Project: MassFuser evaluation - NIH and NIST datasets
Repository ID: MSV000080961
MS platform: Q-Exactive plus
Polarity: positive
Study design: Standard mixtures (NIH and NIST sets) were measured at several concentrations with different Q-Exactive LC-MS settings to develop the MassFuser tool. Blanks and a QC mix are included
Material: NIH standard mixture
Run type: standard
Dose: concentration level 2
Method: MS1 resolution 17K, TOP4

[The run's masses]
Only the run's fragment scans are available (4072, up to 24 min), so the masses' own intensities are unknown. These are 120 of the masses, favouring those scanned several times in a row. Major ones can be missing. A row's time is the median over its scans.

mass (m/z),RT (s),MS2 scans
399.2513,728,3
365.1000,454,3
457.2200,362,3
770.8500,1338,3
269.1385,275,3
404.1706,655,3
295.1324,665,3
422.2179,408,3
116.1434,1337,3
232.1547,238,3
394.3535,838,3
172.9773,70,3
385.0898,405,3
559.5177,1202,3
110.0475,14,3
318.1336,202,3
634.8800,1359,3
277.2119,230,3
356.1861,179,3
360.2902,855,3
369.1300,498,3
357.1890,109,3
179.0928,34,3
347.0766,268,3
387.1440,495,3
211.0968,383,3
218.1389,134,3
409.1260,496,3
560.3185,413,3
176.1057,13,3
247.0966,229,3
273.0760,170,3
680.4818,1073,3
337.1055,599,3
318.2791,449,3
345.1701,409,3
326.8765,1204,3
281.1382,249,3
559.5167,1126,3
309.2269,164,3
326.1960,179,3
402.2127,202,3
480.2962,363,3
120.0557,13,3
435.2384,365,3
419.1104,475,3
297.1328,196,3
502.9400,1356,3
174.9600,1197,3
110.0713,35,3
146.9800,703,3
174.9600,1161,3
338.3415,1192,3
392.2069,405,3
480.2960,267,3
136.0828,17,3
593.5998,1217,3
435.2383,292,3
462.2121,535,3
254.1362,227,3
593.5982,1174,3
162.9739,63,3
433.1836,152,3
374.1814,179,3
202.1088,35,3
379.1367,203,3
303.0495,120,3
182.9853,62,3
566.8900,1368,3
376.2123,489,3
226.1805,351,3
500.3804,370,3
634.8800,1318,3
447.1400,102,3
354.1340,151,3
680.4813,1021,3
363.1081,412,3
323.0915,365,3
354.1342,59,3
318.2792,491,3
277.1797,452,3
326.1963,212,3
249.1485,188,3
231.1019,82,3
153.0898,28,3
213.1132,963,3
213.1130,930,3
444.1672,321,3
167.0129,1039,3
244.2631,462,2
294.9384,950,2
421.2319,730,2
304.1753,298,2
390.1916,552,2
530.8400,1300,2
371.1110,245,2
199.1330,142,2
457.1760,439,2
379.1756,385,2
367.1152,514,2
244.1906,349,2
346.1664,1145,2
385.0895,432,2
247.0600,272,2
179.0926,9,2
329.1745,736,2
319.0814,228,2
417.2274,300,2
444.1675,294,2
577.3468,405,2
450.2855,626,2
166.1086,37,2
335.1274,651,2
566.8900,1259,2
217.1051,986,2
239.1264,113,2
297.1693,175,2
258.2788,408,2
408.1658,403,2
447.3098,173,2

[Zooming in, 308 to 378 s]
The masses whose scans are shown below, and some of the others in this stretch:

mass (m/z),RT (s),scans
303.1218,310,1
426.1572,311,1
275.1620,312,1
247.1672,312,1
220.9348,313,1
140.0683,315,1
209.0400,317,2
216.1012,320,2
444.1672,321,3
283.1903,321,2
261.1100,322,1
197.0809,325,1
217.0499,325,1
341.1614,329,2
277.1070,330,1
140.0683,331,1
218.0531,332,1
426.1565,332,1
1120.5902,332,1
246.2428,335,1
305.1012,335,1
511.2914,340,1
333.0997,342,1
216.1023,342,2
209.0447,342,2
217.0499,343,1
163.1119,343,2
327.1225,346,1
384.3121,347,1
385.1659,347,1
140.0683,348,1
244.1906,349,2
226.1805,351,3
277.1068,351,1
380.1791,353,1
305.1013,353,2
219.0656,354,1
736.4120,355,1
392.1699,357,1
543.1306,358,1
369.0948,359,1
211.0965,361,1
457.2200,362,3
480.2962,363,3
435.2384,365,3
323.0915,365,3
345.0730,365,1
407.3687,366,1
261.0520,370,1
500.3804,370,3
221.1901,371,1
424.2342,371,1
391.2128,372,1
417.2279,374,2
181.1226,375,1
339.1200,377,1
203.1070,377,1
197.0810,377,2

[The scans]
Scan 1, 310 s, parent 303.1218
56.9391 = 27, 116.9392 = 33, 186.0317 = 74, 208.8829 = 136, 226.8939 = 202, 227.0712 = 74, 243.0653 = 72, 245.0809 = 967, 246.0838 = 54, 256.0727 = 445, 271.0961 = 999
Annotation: Tentative formulas, best first: C17H19O5+ 0.68. If right, neutral C17H18O5, [M+H]+. Assuming C17H19O5+: assigned product ions: 271.0961 C16H15O4+, 245.0809 C14H13O4+, 243.0653 C14H11O4+, 227.0712 C14H11O3+. Losses from the precursor: CH4O to 271.0961.

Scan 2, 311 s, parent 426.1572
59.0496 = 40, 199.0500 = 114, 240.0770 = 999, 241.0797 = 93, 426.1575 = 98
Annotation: Ion C24H20N5O3+, likely [M+H]+ of C24H19N5O3; structure open. (p = 0.81). Likely class: Diazanaphthalenes.
Candidates for C24H21N5O4 [M+H-H2O]+, with the chance of each:
- Cottoquinazoline F, CC1NC2N(C1=O)c1ccccc1C21CC2C(=O)N(C)C(O1)c1nc3ccccc3c(=O)n12, p=0.07
- Fumiquinazoline, CC1NC2N(C1=O)c1ccccc1C21CC2C(=O)NC(C)(O1)c1nc3ccccc3c(=O)n12, p=0.03
- other, p=0.90
Annotated peaks:
- 426.1575 = C24H20N5O3+ (precursor)
- 240.0770 = C13H10N3O2+
- 199.0500 = C11H7N2O2+
- 59.0496 = C3H7O+

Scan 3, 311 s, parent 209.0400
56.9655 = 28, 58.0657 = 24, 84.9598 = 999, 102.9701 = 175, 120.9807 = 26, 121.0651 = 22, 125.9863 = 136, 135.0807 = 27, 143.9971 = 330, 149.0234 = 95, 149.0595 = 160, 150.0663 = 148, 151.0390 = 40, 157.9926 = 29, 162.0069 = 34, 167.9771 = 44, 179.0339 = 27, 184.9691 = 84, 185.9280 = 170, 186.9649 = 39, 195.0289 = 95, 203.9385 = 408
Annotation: Probably not a sample metabolite as such: calcium adduct ion, CaC5H15NO3S+. (p = 0.68)

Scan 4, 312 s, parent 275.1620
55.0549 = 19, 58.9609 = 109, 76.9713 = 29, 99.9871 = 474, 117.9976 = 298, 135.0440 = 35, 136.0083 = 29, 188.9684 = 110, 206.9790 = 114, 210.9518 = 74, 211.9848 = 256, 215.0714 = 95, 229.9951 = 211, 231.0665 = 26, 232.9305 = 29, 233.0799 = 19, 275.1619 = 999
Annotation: The ion is C15H24NaO3+. This ion alone may not settle the call. Some main peaks are unassigned, so the spectrum may be mixed.

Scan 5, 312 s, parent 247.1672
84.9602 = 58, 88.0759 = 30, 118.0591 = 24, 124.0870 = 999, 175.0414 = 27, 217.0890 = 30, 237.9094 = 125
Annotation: Best ion formula, uncertain: C12H19N6+. (p = 0.89).
Annotated peaks:
- 124.0870 = C6H10N3+

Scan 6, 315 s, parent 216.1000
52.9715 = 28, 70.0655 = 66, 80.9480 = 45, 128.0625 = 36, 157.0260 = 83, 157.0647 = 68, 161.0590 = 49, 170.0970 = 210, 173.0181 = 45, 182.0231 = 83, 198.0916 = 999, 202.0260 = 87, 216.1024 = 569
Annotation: By mass alone: 70.0655 C4H8N+.

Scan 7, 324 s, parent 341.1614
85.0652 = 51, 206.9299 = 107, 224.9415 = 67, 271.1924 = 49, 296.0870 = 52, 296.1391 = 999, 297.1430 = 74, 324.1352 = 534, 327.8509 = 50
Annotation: Tentative formulas, best first: C18H21N4O3+ 0.94. If right, neutral C18H20N4O3, [M+H]+. Assuming C18H21N4O3+: fragments: 324.1352 C18H18N3O3+, 296.1391 C17H18N3O2+, 85.0652 C5H9O+. Losses from the precursor: NH3 to 324.1352, CH3NO to 296.1391.

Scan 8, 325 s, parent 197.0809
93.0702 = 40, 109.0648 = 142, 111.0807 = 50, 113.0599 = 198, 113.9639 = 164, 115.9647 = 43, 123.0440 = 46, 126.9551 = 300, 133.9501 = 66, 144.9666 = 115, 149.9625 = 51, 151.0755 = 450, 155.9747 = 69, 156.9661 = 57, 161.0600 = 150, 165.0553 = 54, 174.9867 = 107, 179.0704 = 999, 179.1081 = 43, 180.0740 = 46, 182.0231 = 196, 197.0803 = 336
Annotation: The ion is C10H13O4+. (p = 1.00).
Candidates for C10H12O4 [M+H]+, with the chance of each:
- Xanthoxylin, COc1cc(O)c(C(C)=O)c(OC)c1, p=0.28
- other, p=0.72
Annotated peaks:
- 197.0803 = C10H13O4+ (precursor)
- 179.0704 = C10H11O3+ loss of H2O
- 165.0553 = C9H9O3+ loss of CH4O
- 161.0600 = C10H9O2+ loss of 2 H2O
- 151.0755 = C9H11O2+ loss of CH2O2
- 123.0440 = C7H7O2+ loss of C3H6O2
- 113.0599 = C6H9O2+ loss of C4H4O2
- 111.0807 = C7H11O+ loss of C3H2O3
- 109.0648 = C7H9O+ loss of C3H4O3
- 93.0702 = C7H9+

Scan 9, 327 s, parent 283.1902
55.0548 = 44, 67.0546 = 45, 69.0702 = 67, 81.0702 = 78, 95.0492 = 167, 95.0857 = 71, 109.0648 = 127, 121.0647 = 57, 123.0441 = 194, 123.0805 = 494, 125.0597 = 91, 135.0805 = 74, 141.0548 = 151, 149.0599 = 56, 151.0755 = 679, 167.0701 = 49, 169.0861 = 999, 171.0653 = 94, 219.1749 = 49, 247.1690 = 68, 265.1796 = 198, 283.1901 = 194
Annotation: Ion C16H27O4+, likely [M+H]+ of C16H26O4; structure open. (p = 0.79).
Candidates for C16H26O4 [M+H]+, with the chance of each:
- Pholiotone A, CCCCCCC(O)CC1CC2=C(O1)C(O)CCC2=O, p=0.07
- CCCCCCC(O)C1CCC2=C(O1)C(O)CCC2=O, p=0.06
- Pholiotone B, CCCCCCC(O)CC1CC2=C(CCC(O)C2=O)O1, p=0.06
- CCCCCC(O)CC1CCC2=C(O1)C(O)CCC2=O, p=0.03
- other, p=0.78
Annotated peaks:
- 283.1901 = C16H27O4+ (precursor)
- 265.1796 = C16H25O3+ loss of H2O
- 247.1690 = C16H23O2+ loss of 2 H2O
- 219.1749 = C15H23O+ loss of CH2O2 + H2O
- 171.0653 = C8H11O4+
- 169.0861 = C9H13O3+
- 167.0701 = C9H11O3+
- 151.0755 = C9H11O2+
- 149.0599 = C9H9O2+
- 141.0548 = C7H9O3+
- 135.0805 = C9H11O+
- 125.0597 = C7H9O2+
- 123.0805 = C8H11O+
- 123.0441 = C7H7O2+
- 121.0647 = C8H9O+
- 109.0648 = C7H9O+
- 95.0857 = C7H11+
- 95.0492 = C6H7O+
- 81.0702 = C6H9+
- 69.0702 = C5H9+
- 67.0546 = C5H7+
- 55.0548 = C4H7+

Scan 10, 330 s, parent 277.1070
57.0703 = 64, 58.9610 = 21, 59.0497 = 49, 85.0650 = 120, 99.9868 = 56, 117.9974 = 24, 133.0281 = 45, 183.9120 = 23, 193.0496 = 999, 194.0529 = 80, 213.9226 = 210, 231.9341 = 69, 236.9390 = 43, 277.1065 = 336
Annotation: Tentatively 7-[(3,3-dimethyloxiran-2-yl)methoxy]-6-methoxychromen-2-one, COc1cc2ccc(=O)oc2cc1OCC1OC1(C)C or a related isomer (C15H16O5, [M+H]+). (p = 0.58). Likely class: Coumarins and derivatives.
Annotated peaks:
- 277.1065 = C15H17O5+ (precursor)
- 193.0496 = C10H9O4+ loss of C5H8O
- 133.0281 = C8H5O2+
- 85.0650 = C5H9O+
- 59.0497 = C3H7O+
- 57.0703 = C4H9+

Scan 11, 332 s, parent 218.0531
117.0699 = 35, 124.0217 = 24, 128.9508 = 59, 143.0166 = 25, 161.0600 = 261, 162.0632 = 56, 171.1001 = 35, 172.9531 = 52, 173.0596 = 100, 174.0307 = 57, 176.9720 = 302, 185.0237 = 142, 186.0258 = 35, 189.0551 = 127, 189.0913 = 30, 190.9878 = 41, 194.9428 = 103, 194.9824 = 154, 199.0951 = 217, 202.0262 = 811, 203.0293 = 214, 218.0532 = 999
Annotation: [M+H]+ of C12H8O4; best candidate, uncertain: methoxsalen, COc1c2occc2cc2ccc(=O)oc12. (p = 0.69) Likely class: Coumarins and derivatives. The selected precursor is its M+1 isotope peak.

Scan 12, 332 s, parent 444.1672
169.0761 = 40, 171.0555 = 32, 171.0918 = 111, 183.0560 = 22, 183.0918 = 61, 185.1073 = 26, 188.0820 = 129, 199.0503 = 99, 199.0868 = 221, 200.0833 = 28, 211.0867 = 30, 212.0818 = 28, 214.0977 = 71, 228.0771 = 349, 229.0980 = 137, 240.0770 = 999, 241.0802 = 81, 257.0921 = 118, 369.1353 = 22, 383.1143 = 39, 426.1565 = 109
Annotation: Ion C24H22N5O4+, likely [M+H]+ of C24H21N5O4; structure open. (p = 0.98). Likely class: Diazanaphthalenes.
Annotated peaks:
- 426.1565 = C24H20N5O3+ loss of H2O
- 257.0921 = C14H13N2O3+
- 240.0770 = C13H10N3O2+
- 229.0980 = C13H13N2O2+
- 228.0771 = C12H10N3O2+
- 214.0977 = C12H12N3O+
- 199.0868 = C12H11N2O+
- 199.0503 = C11H7N2O2+
- 188.0820 = C10H10N3O+
- 183.0918 = C12H11N2+
- 171.0918 = C11H11N2+

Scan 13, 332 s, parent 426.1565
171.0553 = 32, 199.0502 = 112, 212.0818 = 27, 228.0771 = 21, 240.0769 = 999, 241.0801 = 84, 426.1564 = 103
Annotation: Ion C24H20N5O3+, likely [M+H]+ of C24H19N5O3; structure open. (p = 0.81). Likely class: Diazanaphthalenes.
Candidates for C24H21N5O4 [M+H-H2O]+, with the chance of each:
- Cottoquinazoline F, CC1NC2N(C1=O)c1ccccc1C21CC2C(=O)N(C)C(O1)c1nc3ccccc3c(=O)n12, p=0.07
- Fumiquinazoline, CC1NC2N(C1=O)c1ccccc1C21CC2C(=O)NC(C)(O1)c1nc3ccccc3c(=O)n12, p=0.03
- other, p=0.90
Annotated peaks:
- 426.1564 = C24H20N5O3+ (precursor)
- 240.0769 = C13H10N3O2+
- 199.0502 = C11H7N2O2+

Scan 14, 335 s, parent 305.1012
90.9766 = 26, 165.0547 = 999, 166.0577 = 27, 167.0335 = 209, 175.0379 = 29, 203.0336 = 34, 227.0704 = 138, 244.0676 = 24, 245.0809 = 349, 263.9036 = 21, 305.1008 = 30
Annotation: Ion C16H17O6+, likely [M+H]+ of C16H16O6; structure open. (p = 0.90).
Annotated peaks:
- 305.1008 = C16H17O6+ (precursor)
- 245.0809 = C14H13O4+ loss of C2H4O2
- 227.0704 = C14H11O3+ loss of C2H6O3
- 167.0335 = C8H7O4+
- 165.0547 = C9H9O3+

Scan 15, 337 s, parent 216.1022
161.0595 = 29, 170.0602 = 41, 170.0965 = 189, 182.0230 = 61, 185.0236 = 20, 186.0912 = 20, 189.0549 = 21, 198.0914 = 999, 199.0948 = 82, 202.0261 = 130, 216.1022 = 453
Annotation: Ion C13H14NO2+, likely [M+H]+ of C13H13NO2; structure open. (p = 0.97).
Annotated peaks:
- 216.1022 = C13H14NO2+ (precursor)
- 198.0914 = C13H12NO+ loss of H2O
- 170.0965 = C12H12N+ loss of CH2O2
- 170.0602 = C11H8NO+ loss of C2H6O

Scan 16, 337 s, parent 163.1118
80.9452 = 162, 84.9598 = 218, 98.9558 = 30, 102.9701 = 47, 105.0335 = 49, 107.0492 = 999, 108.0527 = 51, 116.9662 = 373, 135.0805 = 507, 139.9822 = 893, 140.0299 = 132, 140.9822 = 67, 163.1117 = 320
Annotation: The ion is C11H15O+.

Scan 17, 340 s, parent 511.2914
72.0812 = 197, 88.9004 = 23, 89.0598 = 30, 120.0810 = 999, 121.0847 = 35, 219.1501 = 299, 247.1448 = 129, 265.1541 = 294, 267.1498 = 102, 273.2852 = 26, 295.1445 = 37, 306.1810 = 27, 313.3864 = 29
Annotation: Ion C28H39N4O5+, likely [M+H]+ of C28H38N4O5; structure open. (p = 1.00). Likely class: Polypeptides.
Candidates for C28H38N4O5 [M+H]+, with the chance of each:
- CC(C)C(N)C(=O)NC(Cc1ccccc1)C(=O)NC(Cc1ccccc1)C(=O)NC(C(=O)O)C(C)C (in silico), p=0.20
- Bilaid A, CC(C)C(NC(=O)C(N)Cc1ccccc1)C(=O)NC(C(=O)NC(Cc1ccccc1)C(=O)O)C(C)C, p=0.05
- other, p=0.75
Annotated peaks:
- 267.1498 = C17H19N2O+
- 265.1541 = C14H21N2O3+
- 247.1448 = C14H19N2O2+
- 219.1501 = C13H19N2O+
- 120.0810 = C8H10N+
- 72.0812 = C4H10N+

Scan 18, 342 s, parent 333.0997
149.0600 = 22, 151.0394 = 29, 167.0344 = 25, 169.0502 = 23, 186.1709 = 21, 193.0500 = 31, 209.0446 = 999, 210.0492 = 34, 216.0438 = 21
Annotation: Tentatively sulochrin, COC(=O)c1cc(O)cc(OC)c1C(=O)c1c(O)cc(C)cc1O or a related isomer (C17H16O7, [M+H]+). (p = 0.67). Likely class: Benzene and substituted derivatives.
Candidates for C17H16O7 [M+H]+, with the chance of each:
- sulochrin, COC(=O)c1cc(O)cc(OC)c1C(=O)c1c(O)cc(C)cc1O, p=0.17
- COC(=O)c1cc(OC)cc(O)c1C(=O)c1c(O)cc(C)cc1O, p=0.04
- COC(=O)c1cc(O)cc(OC)c1C(=O)c1c(O)ccc(C)c1O, p=0.04
- other, p=0.75
Annotated peaks:
- 209.0446 = C10H9O5+

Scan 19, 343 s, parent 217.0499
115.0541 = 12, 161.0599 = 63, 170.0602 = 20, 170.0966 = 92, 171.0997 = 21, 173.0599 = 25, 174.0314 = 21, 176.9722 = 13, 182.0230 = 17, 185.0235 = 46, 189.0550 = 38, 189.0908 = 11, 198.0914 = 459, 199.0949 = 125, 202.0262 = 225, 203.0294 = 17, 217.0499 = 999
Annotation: The ion is C12H9O4+.

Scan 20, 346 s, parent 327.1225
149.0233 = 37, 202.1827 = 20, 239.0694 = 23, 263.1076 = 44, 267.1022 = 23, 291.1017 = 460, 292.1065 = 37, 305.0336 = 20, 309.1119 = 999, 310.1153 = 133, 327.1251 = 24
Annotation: Ion C19H19O5+, likely [M+H]+ of C19H18O5; structure open. (p = 0.94).
Candidates for C19H18O5 [M+H]+, with the chance of each:
- Cangumycin B, CC1CC(=O)C2=C(C=CC3(O)C2C(=O)c2cccc(O)c2C3O)C1, p=0.10
- CC1=CC(=O)C2C3C(=O)c4cccc(O)c4C(=O)C3CCC2(O)C1, p=0.08
- Cangumycin C, CC1CC(=O)C2=C(CCC34OC23C(=O)c2cccc(O)c2C4O)C1, p=0.06
- other, p=0.76
Annotated peaks:
- 327.1251 = C19H19O5+ (precursor)
- 309.1119 = C19H17O4+ loss of H2O
- 291.1017 = C19H15O3+ loss of 2 H2O
- 263.1076 = C18H15O2+ loss of CH2O2 + H2O

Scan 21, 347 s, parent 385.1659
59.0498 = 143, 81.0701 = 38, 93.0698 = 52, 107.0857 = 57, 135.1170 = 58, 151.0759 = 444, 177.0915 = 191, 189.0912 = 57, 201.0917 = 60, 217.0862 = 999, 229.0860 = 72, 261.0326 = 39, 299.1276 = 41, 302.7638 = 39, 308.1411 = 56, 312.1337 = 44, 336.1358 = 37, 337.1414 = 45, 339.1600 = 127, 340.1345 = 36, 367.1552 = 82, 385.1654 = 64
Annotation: Best ion formula, uncertain: C22H25O6+. (p = 0.66).
Annotated peaks:
- 385.1654 = C22H25O6+ (precursor)
- 367.1552 = C22H23O5+ loss of H2O
- 339.1600 = C21H23O4+ loss of CH2O2
- 299.1276 = C18H19O4+ loss of C4H6O2
- 229.0860 = C14H13O3+
- 217.0862 = C13H13O3+
- 201.0917 = C13H13O2+
- 189.0912 = C12H13O2+
- 177.0915 = C11H13O2+
- 151.0759 = C9H11O2+
- 135.1170 = C10H15+
- 107.0857 = C8H11+
- 93.0698 = C7H9+
- 59.0498 = C3H7O+

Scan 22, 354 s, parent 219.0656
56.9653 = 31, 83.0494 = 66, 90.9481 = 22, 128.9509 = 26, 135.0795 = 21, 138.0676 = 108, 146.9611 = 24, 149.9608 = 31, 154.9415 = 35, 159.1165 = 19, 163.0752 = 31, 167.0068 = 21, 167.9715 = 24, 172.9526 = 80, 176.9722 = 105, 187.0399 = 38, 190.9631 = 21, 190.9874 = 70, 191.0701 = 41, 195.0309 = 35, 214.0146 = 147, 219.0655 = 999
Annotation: Best ion formula, uncertain: C12H11O4+. The call may need more than this one scan.

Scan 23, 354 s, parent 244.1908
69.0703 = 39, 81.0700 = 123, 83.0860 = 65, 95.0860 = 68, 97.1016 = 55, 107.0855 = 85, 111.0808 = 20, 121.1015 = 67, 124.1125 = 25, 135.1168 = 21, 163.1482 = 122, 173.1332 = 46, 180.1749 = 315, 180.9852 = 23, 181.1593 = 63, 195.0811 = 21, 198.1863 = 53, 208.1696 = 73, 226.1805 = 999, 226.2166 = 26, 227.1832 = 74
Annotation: Ion C13H26NO3+, likely [M+H]+ of C13H25NO3; structure open. (p = 0.99). Likely class: Fatty Acyls.
Candidates for C13H25NO3 [M+H]+, with the chance of each:
- 13-amino-13-oxotridecanoic acid, NC(=O)CCCCCCCCCCCC(=O)O (in silico), p=0.21
- other, p=0.79
Annotated peaks:
- 226.1805 = C13H24NO2+ loss of H2O
- 208.1696 = C13H22NO+ loss of 2 H2O
- 198.1863 = C12H24NO+ loss of CH2O2
- 181.1593 = C12H21O+ loss of CH5NO2
- 180.1749 = C12H22N+ loss of CH2O2 + H2O
- 173.1332 = C13H17+
- 163.1482 = C12H19+
- 121.1015 = C9H13+
- 107.0855 = C8H11+
- 97.1016 = C7H13+
- 95.0860 = C7H11+
- 83.0860 = C6H11+
- 81.0700 = C6H9+

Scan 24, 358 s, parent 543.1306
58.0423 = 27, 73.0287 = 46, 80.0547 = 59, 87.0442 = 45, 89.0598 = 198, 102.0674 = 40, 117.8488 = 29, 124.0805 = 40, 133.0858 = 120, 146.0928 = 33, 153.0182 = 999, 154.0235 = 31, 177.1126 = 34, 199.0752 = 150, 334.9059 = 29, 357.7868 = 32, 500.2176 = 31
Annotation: Tentatively Chamaejasmin, O=C1c2c(O)cc(O)cc2OC(c2ccc(O)cc2)C1C1C(=O)c2c(O)cc(O)cc2OC1c1ccc(O)cc1 or a related isomer (C30H22O10, [M+H]+). (p = 0.63).
Candidates for C30H22O10 [M+H]+, with the chance of each:
- Chamaejasmin, O=C1c2c(O)cc(O)cc2OC(c2ccc(O)cc2)C1C1C(=O)c2c(O)cc(O)cc2OC1c1ccc(O)cc1, p=0.47
- O=C(c1c(O)cc(O)cc1O)C(c1coc2cc(O)cc(O)c2c1=O)C(c1ccc(O)cc1)c1ccc(O)cc1, p=0.20
- other, p=0.33
Annotated peaks:
- 199.0752 = C13H11O2+
- 153.0182 = C7H5O4+
- 89.0598 = C4H9O2+
- 87.0442 = C4H7O2+
- 73.0287 = C3H5O2+

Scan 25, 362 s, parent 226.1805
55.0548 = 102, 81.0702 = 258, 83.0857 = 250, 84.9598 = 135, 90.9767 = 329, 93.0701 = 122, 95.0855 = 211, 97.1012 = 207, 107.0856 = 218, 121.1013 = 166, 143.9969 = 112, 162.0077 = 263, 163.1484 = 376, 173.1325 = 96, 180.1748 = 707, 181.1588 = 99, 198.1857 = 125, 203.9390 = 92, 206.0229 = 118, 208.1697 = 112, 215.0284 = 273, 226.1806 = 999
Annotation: Appears at about the same time as scan 23, and together they fit one molecule, C13H25NO3, as [M+H]+ there and [M+H-H2O]+ here. That would make the ion C13H24NO2+.
Annotated peaks:
- 226.1806 = C13H24NO2+ (precursor)
- 208.1697 = C13H22NO+ loss of H2O
- 198.1857 = C12H24NO+ loss of CO
- 181.1588 = C12H21O+ loss of CH3NO
- 180.1748 = C12H22N+ loss of CH2O2
- 173.1325 = C13H17+ loss of 2 H2O + NH3
- 163.1484 = C12H19+ loss of CH5NO2
- 121.1013 = C9H13+
- 107.0856 = C8H11+
- 97.1012 = C7H13+
- 95.0855 = C7H11+
- 93.0701 = C7H9+
- 83.0857 = C6H11+
- 81.0702 = C6H9+
- 55.0548 = C4H7+

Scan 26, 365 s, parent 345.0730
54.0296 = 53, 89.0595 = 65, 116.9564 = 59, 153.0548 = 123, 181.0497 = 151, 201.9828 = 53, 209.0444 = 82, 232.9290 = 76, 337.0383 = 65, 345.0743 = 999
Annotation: The ion is C19H14NaO5+. This ion alone may not settle the call.

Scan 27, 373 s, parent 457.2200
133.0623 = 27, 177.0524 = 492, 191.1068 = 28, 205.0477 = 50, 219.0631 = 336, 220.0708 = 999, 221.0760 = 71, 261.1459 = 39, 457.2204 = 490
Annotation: Ion C24H34NaO7+, likely [M+Na]+ of C24H34O7; structure open. (p = 0.99).
Candidates for C24H34O7 [M+Na]+, with the chance of each:
- Penicyrone B, COc1c(C)c(C(C)(O)C=C(C)C(O)C(C)=CC2(C)OC(C)C3(C)OC23)oc(=O)c1C, p=0.23
- Verrucosidinol, COc1c(C)c(C(C)(O)C(O)C(C)=CC(C)=CC2(C)OC(C)C3(C)OC23)oc(=O)c1C, p=0.12
- Methyl norpenicyrone, COc1cc(=O)oc(C(C)(O)C=C(C)C(OC)C(C)=CC2(C)OC(C)C3(C)OC23)c1C, p=0.05
- other, p=0.60
Annotated peaks:
- 457.2204 = C24H34NaO7+ (precursor)
- 220.0708 = C10H13NaO4+•
- 219.0631 = C10H12NaO4+
- 205.0477 = C9H10NaO4+
- 177.0524 = C8H10NaO3+

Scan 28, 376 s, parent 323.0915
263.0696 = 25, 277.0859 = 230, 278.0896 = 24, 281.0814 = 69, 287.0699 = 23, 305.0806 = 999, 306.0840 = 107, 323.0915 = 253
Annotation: [M+H]+, C19H14O5, CC1(O)CC(=O)c2c(ccc3c2C(=O)c2cccc(O)c2C3=O)C1, Tetrangomycin [level 2]. Belongs to Phenylpropanoids and polyketides / Angucyclines.
Annotated peaks:
- 323.0915 = C19H15O5+ (precursor)
- 305.0806 = C19H13O4+ loss of H2O
- 287.0699 = C19H11O3+ loss of 2 H2O
- 281.0814 = C17H13O4+ loss of C2H2O
- 277.0859 = C18H13O3+ loss of CH2O2
- 263.0696 = C17H11O3+ loss of C2H4O2

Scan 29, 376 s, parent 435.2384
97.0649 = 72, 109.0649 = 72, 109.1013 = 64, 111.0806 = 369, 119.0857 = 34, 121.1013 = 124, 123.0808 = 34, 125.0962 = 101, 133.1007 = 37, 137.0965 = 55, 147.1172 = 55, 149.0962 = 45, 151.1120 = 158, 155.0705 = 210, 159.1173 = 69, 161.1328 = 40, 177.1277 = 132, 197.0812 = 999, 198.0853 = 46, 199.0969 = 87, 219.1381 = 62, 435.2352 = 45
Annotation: Elutes with scan 27, and together they fit one molecule, C24H34O7, as [M+Na]+ there and [M+H]+ here. Likely Penicyrone B, COc1c(C)c(C(C)(O)C=C(C)C(O)C(C)=CC2(C)OC(C)C3(C)OC23)oc(=O)c1C or a close isomer (C24H34O7, [M+H]+). (p = 0.74).
Candidates for C24H34O7 [M+H]+, with the chance of each:
- Penicyrone B, COc1c(C)c(C(C)(O)C=C(C)C(O)C(C)=CC2(C)OC(C)C3(C)OC23)oc(=O)c1C, p=0.07
- Verrucosidinol, COc1c(C)c(C(C)(O)C(O)C(C)=CC(C)=CC2(C)OC(C)C3(C)OC23)oc(=O)c1C, p=0.06
- other, p=0.87
Annotated peaks:
- 435.2352 = C24H35O7+ (precursor)
- 219.1381 = C14H19O2+
- 199.0969 = C10H15O4+
- 197.0812 = C10H13O4+
- 177.1277 = C12H17O+
- 159.1173 = C12H15+
- 155.0705 = C8H11O3+
- 151.1120 = C10H15O+
- 149.0962 = C10H13O+
- 147.1172 = C11H15+
- 137.0965 = C9H13O+
- 125.0962 = C8H13O+
- 121.1013 = C9H13+
- 111.0806 = C7H11O+
- 109.1013 = C8H13+
- 109.0649 = C7H9O+
- 97.0649 = C6H9O+

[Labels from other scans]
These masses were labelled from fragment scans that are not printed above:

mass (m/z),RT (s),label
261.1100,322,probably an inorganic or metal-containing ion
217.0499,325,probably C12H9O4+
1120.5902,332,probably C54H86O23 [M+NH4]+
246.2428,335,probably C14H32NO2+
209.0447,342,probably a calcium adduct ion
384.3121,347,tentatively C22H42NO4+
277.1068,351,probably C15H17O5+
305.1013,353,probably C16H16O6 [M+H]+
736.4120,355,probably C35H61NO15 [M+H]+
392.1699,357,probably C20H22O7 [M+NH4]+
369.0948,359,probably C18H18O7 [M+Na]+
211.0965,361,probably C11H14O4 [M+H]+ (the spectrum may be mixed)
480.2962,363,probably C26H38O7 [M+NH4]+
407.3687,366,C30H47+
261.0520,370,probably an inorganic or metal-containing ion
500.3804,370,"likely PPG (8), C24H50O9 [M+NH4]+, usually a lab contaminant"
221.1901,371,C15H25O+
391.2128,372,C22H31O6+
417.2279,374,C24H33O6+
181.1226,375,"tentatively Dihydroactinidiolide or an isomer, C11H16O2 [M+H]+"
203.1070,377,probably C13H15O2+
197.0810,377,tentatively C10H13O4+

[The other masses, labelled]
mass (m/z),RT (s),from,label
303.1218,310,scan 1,not assigned
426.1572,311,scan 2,probably C24H19N5O3 [M+H]+
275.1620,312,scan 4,probably C15H24NaO3+ (the spectrum may be mixed)
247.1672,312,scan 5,tentatively C12H19N6+
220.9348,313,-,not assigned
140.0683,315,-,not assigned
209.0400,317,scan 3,probably a calcium adduct ion
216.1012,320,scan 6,not assigned
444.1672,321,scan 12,probably C24H21N5O4 [M+H]+
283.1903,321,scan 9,probably C16H26O4 [M+H]+
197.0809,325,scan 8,C10H13O4+
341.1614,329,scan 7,not assigned
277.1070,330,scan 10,"tentatively 7-[(3,3-dimethyloxiran-2-yl)methoxy]-6-methoxychromen-2-one or an isomer, C15H16O5 [M+H]+"
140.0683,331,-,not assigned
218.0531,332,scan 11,perhaps an isotope peak of C12H9O4+
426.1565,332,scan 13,probably C24H19N5O3 [M+H]+
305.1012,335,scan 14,probably C16H16O6 [M+H]+
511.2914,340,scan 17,probably C28H38N4O5 [M+H]+
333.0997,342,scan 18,"tentatively sulochrin or an isomer, C17H16O7 [M+H]+"
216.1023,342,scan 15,probably C13H13NO2 [M+H]+
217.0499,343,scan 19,probably C12H9O4+
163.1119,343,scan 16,probably C11H15O+
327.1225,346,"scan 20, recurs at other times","probably C19H18O5 [M+H]+ (perhaps background, or a peak's tail)"
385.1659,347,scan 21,tentatively C22H25O6+
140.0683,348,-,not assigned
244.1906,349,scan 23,probably C13H25NO3 [M+H]+
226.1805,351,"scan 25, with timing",probably [M+H-H2O]+ of the molecule that gives 244.1906 (C13H25NO3)
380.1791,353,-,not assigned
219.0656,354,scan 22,tentatively C12H11O4+
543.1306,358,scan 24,"tentatively Chamaejasmin or an isomer, C30H22O10 [M+H]+"
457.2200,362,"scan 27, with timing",probably [M+Na]+ of the molecule that gives 435.2384 (likely Penicyrone B or an isomer)
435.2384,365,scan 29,"likely Penicyrone B or an isomer, C24H34O7 [M+H]+"
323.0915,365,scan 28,"putatively Tetrangomycin, C19H14O5 [M+H]+"
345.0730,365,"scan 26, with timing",probably [M+Na]+ of the molecule that gives 323.0915 (putatively Tetrangomycin)
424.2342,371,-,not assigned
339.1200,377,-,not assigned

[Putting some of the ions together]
- At 349 s, 2 masses probably come from one molecule, C13H25NO3: 244.1906 [M+H]+ and 226.1805 [M+H-H2O]+.
- At 365 s, 2 masses probably come from one molecule, likely Penicyrone B or an isomer (C24H34O7): 435.2384 [M+H]+ and 457.2200 [M+Na]+.
- At 365 s, 2 masses probably come from one molecule, putatively Tetrangomycin (C19H14O5): 323.0915 [M+H]+ and 345.0730 [M+Na]+.